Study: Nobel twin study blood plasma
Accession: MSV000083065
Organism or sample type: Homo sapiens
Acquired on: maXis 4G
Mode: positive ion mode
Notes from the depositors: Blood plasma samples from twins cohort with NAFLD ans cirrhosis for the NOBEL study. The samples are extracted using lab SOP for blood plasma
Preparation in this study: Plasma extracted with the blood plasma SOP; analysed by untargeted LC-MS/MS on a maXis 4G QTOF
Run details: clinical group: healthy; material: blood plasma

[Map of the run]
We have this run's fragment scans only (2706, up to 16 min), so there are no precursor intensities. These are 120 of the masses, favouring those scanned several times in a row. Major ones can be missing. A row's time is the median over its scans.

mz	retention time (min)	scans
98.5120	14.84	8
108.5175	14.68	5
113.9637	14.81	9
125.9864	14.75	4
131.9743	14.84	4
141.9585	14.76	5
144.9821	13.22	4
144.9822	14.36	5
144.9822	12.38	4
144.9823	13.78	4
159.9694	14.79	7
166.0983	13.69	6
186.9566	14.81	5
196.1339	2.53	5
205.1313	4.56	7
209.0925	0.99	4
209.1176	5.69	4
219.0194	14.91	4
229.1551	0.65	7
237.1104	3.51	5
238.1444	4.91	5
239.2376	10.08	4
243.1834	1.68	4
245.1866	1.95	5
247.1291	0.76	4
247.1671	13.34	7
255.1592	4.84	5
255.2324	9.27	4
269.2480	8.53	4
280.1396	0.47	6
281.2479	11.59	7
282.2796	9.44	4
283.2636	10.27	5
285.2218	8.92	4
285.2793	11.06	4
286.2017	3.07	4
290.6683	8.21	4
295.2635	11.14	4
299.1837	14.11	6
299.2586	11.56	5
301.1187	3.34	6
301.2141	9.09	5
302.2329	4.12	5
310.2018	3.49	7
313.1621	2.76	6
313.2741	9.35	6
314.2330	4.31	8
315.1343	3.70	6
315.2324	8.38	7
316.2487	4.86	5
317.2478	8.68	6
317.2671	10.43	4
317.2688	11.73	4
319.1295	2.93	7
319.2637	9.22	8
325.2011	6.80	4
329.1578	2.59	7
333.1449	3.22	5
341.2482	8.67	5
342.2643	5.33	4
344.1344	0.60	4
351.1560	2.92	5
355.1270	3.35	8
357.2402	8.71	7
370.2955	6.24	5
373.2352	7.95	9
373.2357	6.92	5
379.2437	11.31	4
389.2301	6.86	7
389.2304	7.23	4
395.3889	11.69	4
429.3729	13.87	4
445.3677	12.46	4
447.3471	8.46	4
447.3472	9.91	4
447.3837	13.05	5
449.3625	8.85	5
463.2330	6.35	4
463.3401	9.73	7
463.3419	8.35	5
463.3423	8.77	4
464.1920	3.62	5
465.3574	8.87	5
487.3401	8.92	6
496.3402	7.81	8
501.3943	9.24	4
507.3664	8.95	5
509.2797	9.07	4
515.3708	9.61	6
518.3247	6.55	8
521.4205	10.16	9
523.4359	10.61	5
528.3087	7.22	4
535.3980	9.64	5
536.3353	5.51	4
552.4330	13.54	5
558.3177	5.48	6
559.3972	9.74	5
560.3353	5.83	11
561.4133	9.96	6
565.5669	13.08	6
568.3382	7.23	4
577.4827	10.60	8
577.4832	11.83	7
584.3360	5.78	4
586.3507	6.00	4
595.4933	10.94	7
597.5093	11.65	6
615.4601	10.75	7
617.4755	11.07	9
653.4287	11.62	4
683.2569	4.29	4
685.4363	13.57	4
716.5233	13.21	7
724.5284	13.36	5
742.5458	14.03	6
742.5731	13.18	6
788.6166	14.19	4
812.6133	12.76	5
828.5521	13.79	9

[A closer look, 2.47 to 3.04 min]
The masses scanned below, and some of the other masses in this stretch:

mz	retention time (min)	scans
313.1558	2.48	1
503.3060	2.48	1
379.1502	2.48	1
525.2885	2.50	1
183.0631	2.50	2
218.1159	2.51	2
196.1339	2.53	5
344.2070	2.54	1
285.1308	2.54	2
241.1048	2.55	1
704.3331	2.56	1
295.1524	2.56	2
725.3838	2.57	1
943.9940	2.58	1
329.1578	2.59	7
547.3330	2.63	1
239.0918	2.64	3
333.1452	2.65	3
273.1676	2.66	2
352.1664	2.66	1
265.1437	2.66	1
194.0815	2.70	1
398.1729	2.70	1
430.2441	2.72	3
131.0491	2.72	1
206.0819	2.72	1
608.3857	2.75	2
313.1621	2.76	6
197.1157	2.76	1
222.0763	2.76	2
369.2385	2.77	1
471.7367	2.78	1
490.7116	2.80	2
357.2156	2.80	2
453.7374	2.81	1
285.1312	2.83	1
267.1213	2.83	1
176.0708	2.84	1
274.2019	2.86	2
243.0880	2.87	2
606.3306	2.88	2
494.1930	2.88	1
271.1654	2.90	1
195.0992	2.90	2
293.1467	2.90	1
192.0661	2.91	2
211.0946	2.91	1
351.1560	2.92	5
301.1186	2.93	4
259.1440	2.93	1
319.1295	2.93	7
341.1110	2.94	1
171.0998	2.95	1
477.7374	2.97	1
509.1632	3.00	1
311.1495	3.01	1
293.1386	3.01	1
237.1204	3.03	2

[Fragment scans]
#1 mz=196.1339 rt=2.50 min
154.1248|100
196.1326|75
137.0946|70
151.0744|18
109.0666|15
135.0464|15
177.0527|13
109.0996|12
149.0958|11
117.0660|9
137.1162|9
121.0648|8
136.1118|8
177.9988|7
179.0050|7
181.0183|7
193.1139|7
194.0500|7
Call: Tentative composition C11H18NO2+. Much of the strong signal is not assigned to this ion.

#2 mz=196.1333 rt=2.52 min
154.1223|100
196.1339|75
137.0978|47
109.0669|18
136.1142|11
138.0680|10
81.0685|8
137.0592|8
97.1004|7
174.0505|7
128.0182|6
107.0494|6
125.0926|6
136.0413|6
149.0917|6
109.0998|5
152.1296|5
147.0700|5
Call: Ion formula C11H18NO2+; adduct and structure open.
Annotated peaks:
  97.1004: C7H13+ (loss of C4H5NO2)
  107.0494: C7H7O+ (loss of C4H11NO)
  137.0592: C8H9O2+ (loss of C3H9N)
  138.0680: C8H10O2+•
  154.1223: C9H16NO+ (loss of C2H2O)
  196.1339: C11H18NO2+ precursor

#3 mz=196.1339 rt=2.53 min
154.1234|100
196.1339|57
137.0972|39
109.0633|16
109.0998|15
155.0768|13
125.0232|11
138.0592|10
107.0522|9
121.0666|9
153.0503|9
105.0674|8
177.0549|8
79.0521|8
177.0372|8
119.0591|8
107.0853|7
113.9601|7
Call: Tentative composition C11H18NO2+.
Annotated peaks:
  107.0853: C8H11+ (loss of C3H7NO2)
  137.0972: C9H13O+ (loss of C2H5NO)
  154.1234: C9H16NO+ (loss of C2H2O)
  196.1339: C11H18NO2+ precursor

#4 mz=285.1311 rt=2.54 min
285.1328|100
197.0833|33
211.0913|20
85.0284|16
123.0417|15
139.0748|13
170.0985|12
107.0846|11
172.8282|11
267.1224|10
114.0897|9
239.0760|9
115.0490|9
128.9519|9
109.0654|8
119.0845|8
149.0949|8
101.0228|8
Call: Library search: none. Formula: undetermined. Fragments with one fitting formula: 109.0654 C7H9O+, 101.0228 C4H5O3+, 85.0284 C4H5O2+.

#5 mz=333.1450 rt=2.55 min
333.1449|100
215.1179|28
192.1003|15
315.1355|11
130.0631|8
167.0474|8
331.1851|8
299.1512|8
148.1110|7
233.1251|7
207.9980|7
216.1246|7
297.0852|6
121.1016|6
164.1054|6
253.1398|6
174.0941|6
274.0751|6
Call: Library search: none. Formula: undetermined. Neutral losses: H2O to 315.1355. Fragments with one fitting formula: 121.1016 C9H13+.

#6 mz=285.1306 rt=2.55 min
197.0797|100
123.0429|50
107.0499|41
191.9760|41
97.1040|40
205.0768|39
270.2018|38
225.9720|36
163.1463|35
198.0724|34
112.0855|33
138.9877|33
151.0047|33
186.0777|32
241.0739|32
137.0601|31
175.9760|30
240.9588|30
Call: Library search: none. Formula: undetermined. Fragments with one fitting formula: 107.0499 C7H7O+.

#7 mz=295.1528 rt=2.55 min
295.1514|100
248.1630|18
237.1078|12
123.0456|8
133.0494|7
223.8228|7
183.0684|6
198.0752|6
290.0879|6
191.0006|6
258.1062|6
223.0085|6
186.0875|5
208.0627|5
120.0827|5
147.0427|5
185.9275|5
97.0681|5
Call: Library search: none. Formula: undetermined.

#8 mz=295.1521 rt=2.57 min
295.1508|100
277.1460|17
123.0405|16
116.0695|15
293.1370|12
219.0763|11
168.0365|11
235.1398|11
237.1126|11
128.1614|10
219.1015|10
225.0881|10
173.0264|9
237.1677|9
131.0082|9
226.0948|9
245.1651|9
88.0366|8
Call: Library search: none. Formula: undetermined.

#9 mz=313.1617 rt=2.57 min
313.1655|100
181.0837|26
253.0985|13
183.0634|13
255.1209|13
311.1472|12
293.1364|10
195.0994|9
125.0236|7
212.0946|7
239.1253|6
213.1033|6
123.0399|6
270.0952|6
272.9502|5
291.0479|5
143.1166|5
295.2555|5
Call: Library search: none. Formula: undetermined.

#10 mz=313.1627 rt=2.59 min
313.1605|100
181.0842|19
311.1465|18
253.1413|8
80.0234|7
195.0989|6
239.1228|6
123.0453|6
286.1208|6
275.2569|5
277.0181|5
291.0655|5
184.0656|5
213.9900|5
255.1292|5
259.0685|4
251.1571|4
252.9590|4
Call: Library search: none. Formula: undetermined. Neutral losses: C2H4O2 to 253.1413.

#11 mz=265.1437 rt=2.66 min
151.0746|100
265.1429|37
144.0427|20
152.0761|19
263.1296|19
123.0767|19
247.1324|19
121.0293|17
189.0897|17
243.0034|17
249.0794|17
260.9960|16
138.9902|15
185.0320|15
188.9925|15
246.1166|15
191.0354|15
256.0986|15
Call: [M+H]+ of C15H20O4; a weak lead is Gamma-CEHC, Cc1c(O)cc2c(c1C)OC(C)(CCC(=O)O)CC2 or something close to it. Much of the strong signal is not assigned to this ion.

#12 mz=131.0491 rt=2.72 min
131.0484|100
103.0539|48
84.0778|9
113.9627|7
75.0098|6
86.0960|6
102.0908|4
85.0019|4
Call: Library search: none. Formula: undetermined. Neutral losses: CO to 103.0539. Fragments with one fitting formula: 103.0539 C8H7+.

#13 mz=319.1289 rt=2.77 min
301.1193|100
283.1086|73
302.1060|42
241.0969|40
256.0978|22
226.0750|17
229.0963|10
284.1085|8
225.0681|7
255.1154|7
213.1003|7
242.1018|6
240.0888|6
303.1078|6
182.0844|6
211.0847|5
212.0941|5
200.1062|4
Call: Ion C16H19N2O5+, likely [M+H]+ of C16H18N2O5; structure open.
Structure candidates for C16H18N2O5 [M+H]+, most likely first:
  C=CC1=C(C)C(=O)NC1(O)C=C1NC(=O)C(CCC(=O)O)=C1C: 19%
  C=CC1=C(C)C(=O)NC1=CC1(O)NC(=O)C(CCC(=O)O)=C1C: 8%
  C=CC1=C(C)C(O)(C=C2NC(=O)C(CCC(=O)O)=C2C)NC1=O: 6%
  none of these: 67%
Annotated peaks:
  200.1062: C13H14NO+
  241.0969: C14H13N2O2+ (loss of C2H6O3)
  256.0978: C15H14NO3+ (loss of CH5NO2)
  283.1086: C16H15N2O3+ (loss of 2 H2O)
  301.1193: C16H17N2O4+ (loss of H2O)

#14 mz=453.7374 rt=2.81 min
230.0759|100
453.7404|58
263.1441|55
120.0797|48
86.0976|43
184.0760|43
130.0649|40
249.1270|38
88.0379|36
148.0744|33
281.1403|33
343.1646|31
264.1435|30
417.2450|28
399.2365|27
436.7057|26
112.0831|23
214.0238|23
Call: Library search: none. Formula: undetermined. Fragments with one fitting formula: 130.0649 C9H8N+. Often a marker: 130.0649 (indole methylene); isomers are possible.

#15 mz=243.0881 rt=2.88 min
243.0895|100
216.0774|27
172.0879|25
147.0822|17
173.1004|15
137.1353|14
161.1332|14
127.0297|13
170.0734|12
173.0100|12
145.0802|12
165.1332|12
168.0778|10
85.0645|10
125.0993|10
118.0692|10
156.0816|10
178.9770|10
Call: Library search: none. Formula: undetermined. Neutral losses: HCN to 216.0774.

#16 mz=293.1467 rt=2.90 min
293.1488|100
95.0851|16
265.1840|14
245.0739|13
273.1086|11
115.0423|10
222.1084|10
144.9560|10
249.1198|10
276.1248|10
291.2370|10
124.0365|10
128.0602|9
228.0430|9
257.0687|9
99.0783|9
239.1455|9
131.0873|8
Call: Ion formula C13H22N2NaO4+; adduct and structure open. This ion alone may not settle the call.

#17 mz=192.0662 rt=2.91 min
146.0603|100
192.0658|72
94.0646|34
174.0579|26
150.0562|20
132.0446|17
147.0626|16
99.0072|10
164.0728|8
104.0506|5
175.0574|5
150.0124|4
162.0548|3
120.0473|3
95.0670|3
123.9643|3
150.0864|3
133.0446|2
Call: Ion C10H10NO3+, likely [M+H]+ of C10H9NO3; structure open. This scan alone may not settle the call.
Structure candidates for C10H9NO3 [M+H]+, most likely first:
  (2-oxo-2,3-dihydro-1H-indol-3-yl)acetic acid, O=C(O)CC1C(O)=Nc2ccccc21: 7%
  5-hydroxyindole-3-acetic acid, O=C(O)Cc1c[nH]c2ccc(O)cc12: 5%
  none of these: 88%
Annotated peaks:
  94.0646: C6H8N+ (loss of C4H2O3)
  99.0072: C4H3O3+ (loss of C6H7N)
  132.0446: C8H6NO+ (loss of C2H4O2)
  146.0603: C9H8NO+ (loss of CH2O2)
  192.0658: C10H10NO3+ precursor

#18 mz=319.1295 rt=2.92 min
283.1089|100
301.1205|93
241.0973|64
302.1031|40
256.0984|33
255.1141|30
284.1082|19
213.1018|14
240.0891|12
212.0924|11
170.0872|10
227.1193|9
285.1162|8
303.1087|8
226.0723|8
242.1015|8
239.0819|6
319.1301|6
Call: Ion C16H19N2O5+, likely [M+H]+ of C16H18N2O5; structure open. This scan alone may not settle the call.
Structure candidates for C16H18N2O5 [M+H]+, most likely first:
  C=CC1=C(C)C(=O)NC1(O)C=C1NC(=O)C(CCC(=O)O)=C1C: 17%
  C=CC1=C(C)C(=O)NC1=CC1(O)NC(=O)C(CCC(=O)O)=C1C: 7%
  C=CC1=C(C)C(O)(C=C2NC(=O)C(CCC(=O)O)=C2C)NC1=O: 5%
  none of these: 71%
Annotated peaks:
  212.0924: C10H14NO4+
  213.1018: C13H13N2O+
  239.0819: C14H11N2O2+
  240.0891: C14H12N2O2+•
  241.0973: C14H13N2O2+ (loss of C2H6O3)
  255.1141: C15H15N2O2+ (loss of CH2O2 + H2O)
  283.1089: C16H15N2O3+ (loss of 2 H2O)
  302.1031: C16H16NO5+ (loss of NH3)
  319.1301: C16H19N2O5+ precursor

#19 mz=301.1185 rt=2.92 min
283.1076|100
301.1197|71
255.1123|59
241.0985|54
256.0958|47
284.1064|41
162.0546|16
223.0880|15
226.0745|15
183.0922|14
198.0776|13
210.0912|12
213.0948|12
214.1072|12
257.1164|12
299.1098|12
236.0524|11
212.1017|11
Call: Appears at about the same time as scan 13, and together they fit one molecule, C16H18N2O5, as [M+H]+ there and [M+H-H2O]+ here. The ion is then C16H17N2O4+.
Annotated peaks:
  162.0546: C9H8NO2+
  183.0922: C12H11N2+
  210.0912: C14H12NO+ (loss of C2H5NO3)
  226.0745: C13H10N2O2+•
  241.0985: C14H13N2O2+ (loss of C2H4O2)
  255.1123: C15H15N2O2+ (loss of CH2O2)
  283.1076: C16H15N2O3+ (loss of H2O)
  301.1197: C16H17N2O4+ precursor

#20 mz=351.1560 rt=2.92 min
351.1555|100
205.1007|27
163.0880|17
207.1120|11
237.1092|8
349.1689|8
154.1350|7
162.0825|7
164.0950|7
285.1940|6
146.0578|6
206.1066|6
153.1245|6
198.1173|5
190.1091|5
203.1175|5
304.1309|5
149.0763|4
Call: Tentative composition C17H23N2O6+. This scan alone may not settle the call.

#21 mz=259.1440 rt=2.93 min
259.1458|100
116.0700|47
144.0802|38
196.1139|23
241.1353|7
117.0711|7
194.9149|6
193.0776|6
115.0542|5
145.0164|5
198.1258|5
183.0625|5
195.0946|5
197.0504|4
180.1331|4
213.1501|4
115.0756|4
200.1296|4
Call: Ion C15H19N2O2+, likely [M+H]+ of C15H18N2O2; structure open.
Annotated peaks:
  115.0542: C9H7+
  115.0756: C6H11O2+
  116.0700: C5H10NO2+
  144.0802: C10H10N+
  259.1458: C15H19N2O2+ precursor

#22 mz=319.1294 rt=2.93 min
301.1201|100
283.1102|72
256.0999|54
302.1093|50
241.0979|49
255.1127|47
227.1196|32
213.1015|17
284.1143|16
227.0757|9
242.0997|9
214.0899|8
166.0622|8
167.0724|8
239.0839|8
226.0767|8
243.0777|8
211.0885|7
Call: Ion formula C16H19N2O5+; adduct and structure open. This scan alone may not settle the call.

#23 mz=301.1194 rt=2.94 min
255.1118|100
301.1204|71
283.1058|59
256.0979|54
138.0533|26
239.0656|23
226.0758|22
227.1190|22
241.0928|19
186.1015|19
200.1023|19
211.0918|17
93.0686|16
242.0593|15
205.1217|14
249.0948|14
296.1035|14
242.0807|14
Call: Comes out with scan 13, and the two masses fit one molecule, C16H18N2O5, as [M+H]+ there and [M+H-H2O]+ here. The ion is then C16H17N2O4+.

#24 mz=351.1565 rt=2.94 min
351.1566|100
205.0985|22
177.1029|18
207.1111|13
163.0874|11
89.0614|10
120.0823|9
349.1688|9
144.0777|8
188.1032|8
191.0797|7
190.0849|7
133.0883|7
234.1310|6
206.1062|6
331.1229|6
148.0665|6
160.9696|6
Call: Tentative composition C17H23N2O6+. This scan alone may not settle the call.

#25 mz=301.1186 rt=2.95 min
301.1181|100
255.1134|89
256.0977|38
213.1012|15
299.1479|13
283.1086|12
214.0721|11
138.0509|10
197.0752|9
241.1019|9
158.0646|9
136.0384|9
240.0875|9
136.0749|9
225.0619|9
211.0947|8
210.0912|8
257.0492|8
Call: Appears at about the same time as scan 13, and together they fit one molecule, C16H18N2O5, as [M+H]+ there and [M+H-H2O]+ here. That would make the ion C16H17N2O4+.
Annotated peaks:
  136.0749: C8H10NO+
  210.0912: C14H12NO+ (loss of C2H5NO3)
  255.1134: C15H15N2O2+ (loss of CH2O2)
  256.0977: C15H14NO3+ (loss of CH3NO)
  283.1086: C16H15N2O3+ (loss of H2O)
  301.1181: C16H17N2O4+ precursor

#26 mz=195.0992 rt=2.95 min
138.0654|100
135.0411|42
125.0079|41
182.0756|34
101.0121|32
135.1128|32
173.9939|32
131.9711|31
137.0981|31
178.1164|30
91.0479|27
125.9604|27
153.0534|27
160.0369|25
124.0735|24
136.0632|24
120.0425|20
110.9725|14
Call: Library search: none. Formula: undetermined. Neutral losses: C3H6 to 153.0534. Fragments with one fitting formula: 135.1128 C5H15N2O2+.

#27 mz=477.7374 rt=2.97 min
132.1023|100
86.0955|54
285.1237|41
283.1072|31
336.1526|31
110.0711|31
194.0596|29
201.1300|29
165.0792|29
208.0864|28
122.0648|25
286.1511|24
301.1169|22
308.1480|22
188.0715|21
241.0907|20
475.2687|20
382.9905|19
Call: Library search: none. Formula: undetermined. Fragments with one fitting formula: 132.1023 C6H14NO2+, 110.0711 C5H8N3+. Often a marker: 110.0711 (histidine immonium); isomers are possible.

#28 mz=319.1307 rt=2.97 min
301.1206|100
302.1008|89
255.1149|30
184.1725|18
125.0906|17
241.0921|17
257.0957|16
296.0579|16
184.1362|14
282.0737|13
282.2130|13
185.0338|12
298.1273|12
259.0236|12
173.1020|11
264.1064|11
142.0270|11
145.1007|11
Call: Tentative composition C16H19N2O5+. This scan alone may not settle the call.

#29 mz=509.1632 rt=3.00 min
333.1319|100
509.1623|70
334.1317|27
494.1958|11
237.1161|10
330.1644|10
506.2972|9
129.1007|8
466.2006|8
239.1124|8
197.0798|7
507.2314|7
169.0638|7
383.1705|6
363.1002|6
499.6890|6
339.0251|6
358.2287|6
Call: Ion formula C22H30NaO12+; adduct and structure open.
Annotated peaks:
  239.1124: C9H19O7+
  333.1319: C16H22NaO6+
  383.1705: C19H27O8+
  509.1623: C22H30NaO12+ precursor

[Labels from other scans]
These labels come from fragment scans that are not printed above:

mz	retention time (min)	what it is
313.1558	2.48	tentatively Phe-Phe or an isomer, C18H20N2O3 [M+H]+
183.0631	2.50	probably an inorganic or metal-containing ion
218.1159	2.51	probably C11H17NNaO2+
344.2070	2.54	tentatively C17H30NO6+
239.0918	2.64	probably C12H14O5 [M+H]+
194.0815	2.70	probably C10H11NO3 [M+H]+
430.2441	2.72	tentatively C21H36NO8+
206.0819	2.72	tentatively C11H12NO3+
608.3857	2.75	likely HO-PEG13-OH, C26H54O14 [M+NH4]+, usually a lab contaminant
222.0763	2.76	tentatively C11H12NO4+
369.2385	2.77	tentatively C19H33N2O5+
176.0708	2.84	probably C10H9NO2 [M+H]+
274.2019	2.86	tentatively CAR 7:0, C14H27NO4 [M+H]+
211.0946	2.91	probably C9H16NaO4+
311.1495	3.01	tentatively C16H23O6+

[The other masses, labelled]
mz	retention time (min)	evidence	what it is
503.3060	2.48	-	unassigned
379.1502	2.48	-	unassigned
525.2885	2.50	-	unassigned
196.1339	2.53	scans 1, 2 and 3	tentatively C11H18NO2+ (the spectrum may be mixed)
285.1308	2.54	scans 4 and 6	unassigned
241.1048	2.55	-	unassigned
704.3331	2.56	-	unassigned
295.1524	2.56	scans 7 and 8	unassigned
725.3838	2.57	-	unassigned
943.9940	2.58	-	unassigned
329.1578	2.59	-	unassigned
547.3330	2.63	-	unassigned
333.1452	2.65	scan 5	unassigned
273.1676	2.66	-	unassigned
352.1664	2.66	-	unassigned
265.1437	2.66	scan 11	tentatively Gamma-CEHC or an isomer, C15H20O4 [M+H]+ (the spectrum may be mixed)
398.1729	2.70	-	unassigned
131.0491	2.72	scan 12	unassigned
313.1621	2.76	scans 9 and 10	unassigned
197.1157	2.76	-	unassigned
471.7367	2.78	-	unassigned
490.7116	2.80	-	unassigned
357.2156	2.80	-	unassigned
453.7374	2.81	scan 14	unassigned
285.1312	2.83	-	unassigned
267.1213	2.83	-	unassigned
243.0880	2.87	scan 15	unassigned
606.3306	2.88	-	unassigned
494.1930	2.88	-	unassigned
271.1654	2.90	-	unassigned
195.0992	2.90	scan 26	unassigned
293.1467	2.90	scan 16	probably C13H22N2NaO4+
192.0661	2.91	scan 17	probably C10H9NO3 [M+H]+
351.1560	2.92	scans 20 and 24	tentatively C17H23N2O6+
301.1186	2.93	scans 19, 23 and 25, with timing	probably [M+H-H2O]+ of the molecule that gives 319.1295 (C16H18N2O5)
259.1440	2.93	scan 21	probably C15H18N2O2 [M+H]+
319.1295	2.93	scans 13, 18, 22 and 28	probably C16H18N2O5 [M+H]+
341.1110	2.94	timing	probably [M+Na]+ of the molecule that gives 319.1295 (C16H18N2O5)
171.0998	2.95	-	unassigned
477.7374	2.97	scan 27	unassigned
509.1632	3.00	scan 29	C22H30NaO12+
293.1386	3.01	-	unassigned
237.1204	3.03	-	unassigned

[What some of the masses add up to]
- At 2.93 min, 3 masses probably come from one molecule, C16H18N2O5: 319.1295 [M+H]+, 341.1110 [M+Na]+ and 301.1186 [M+H-H2O]+.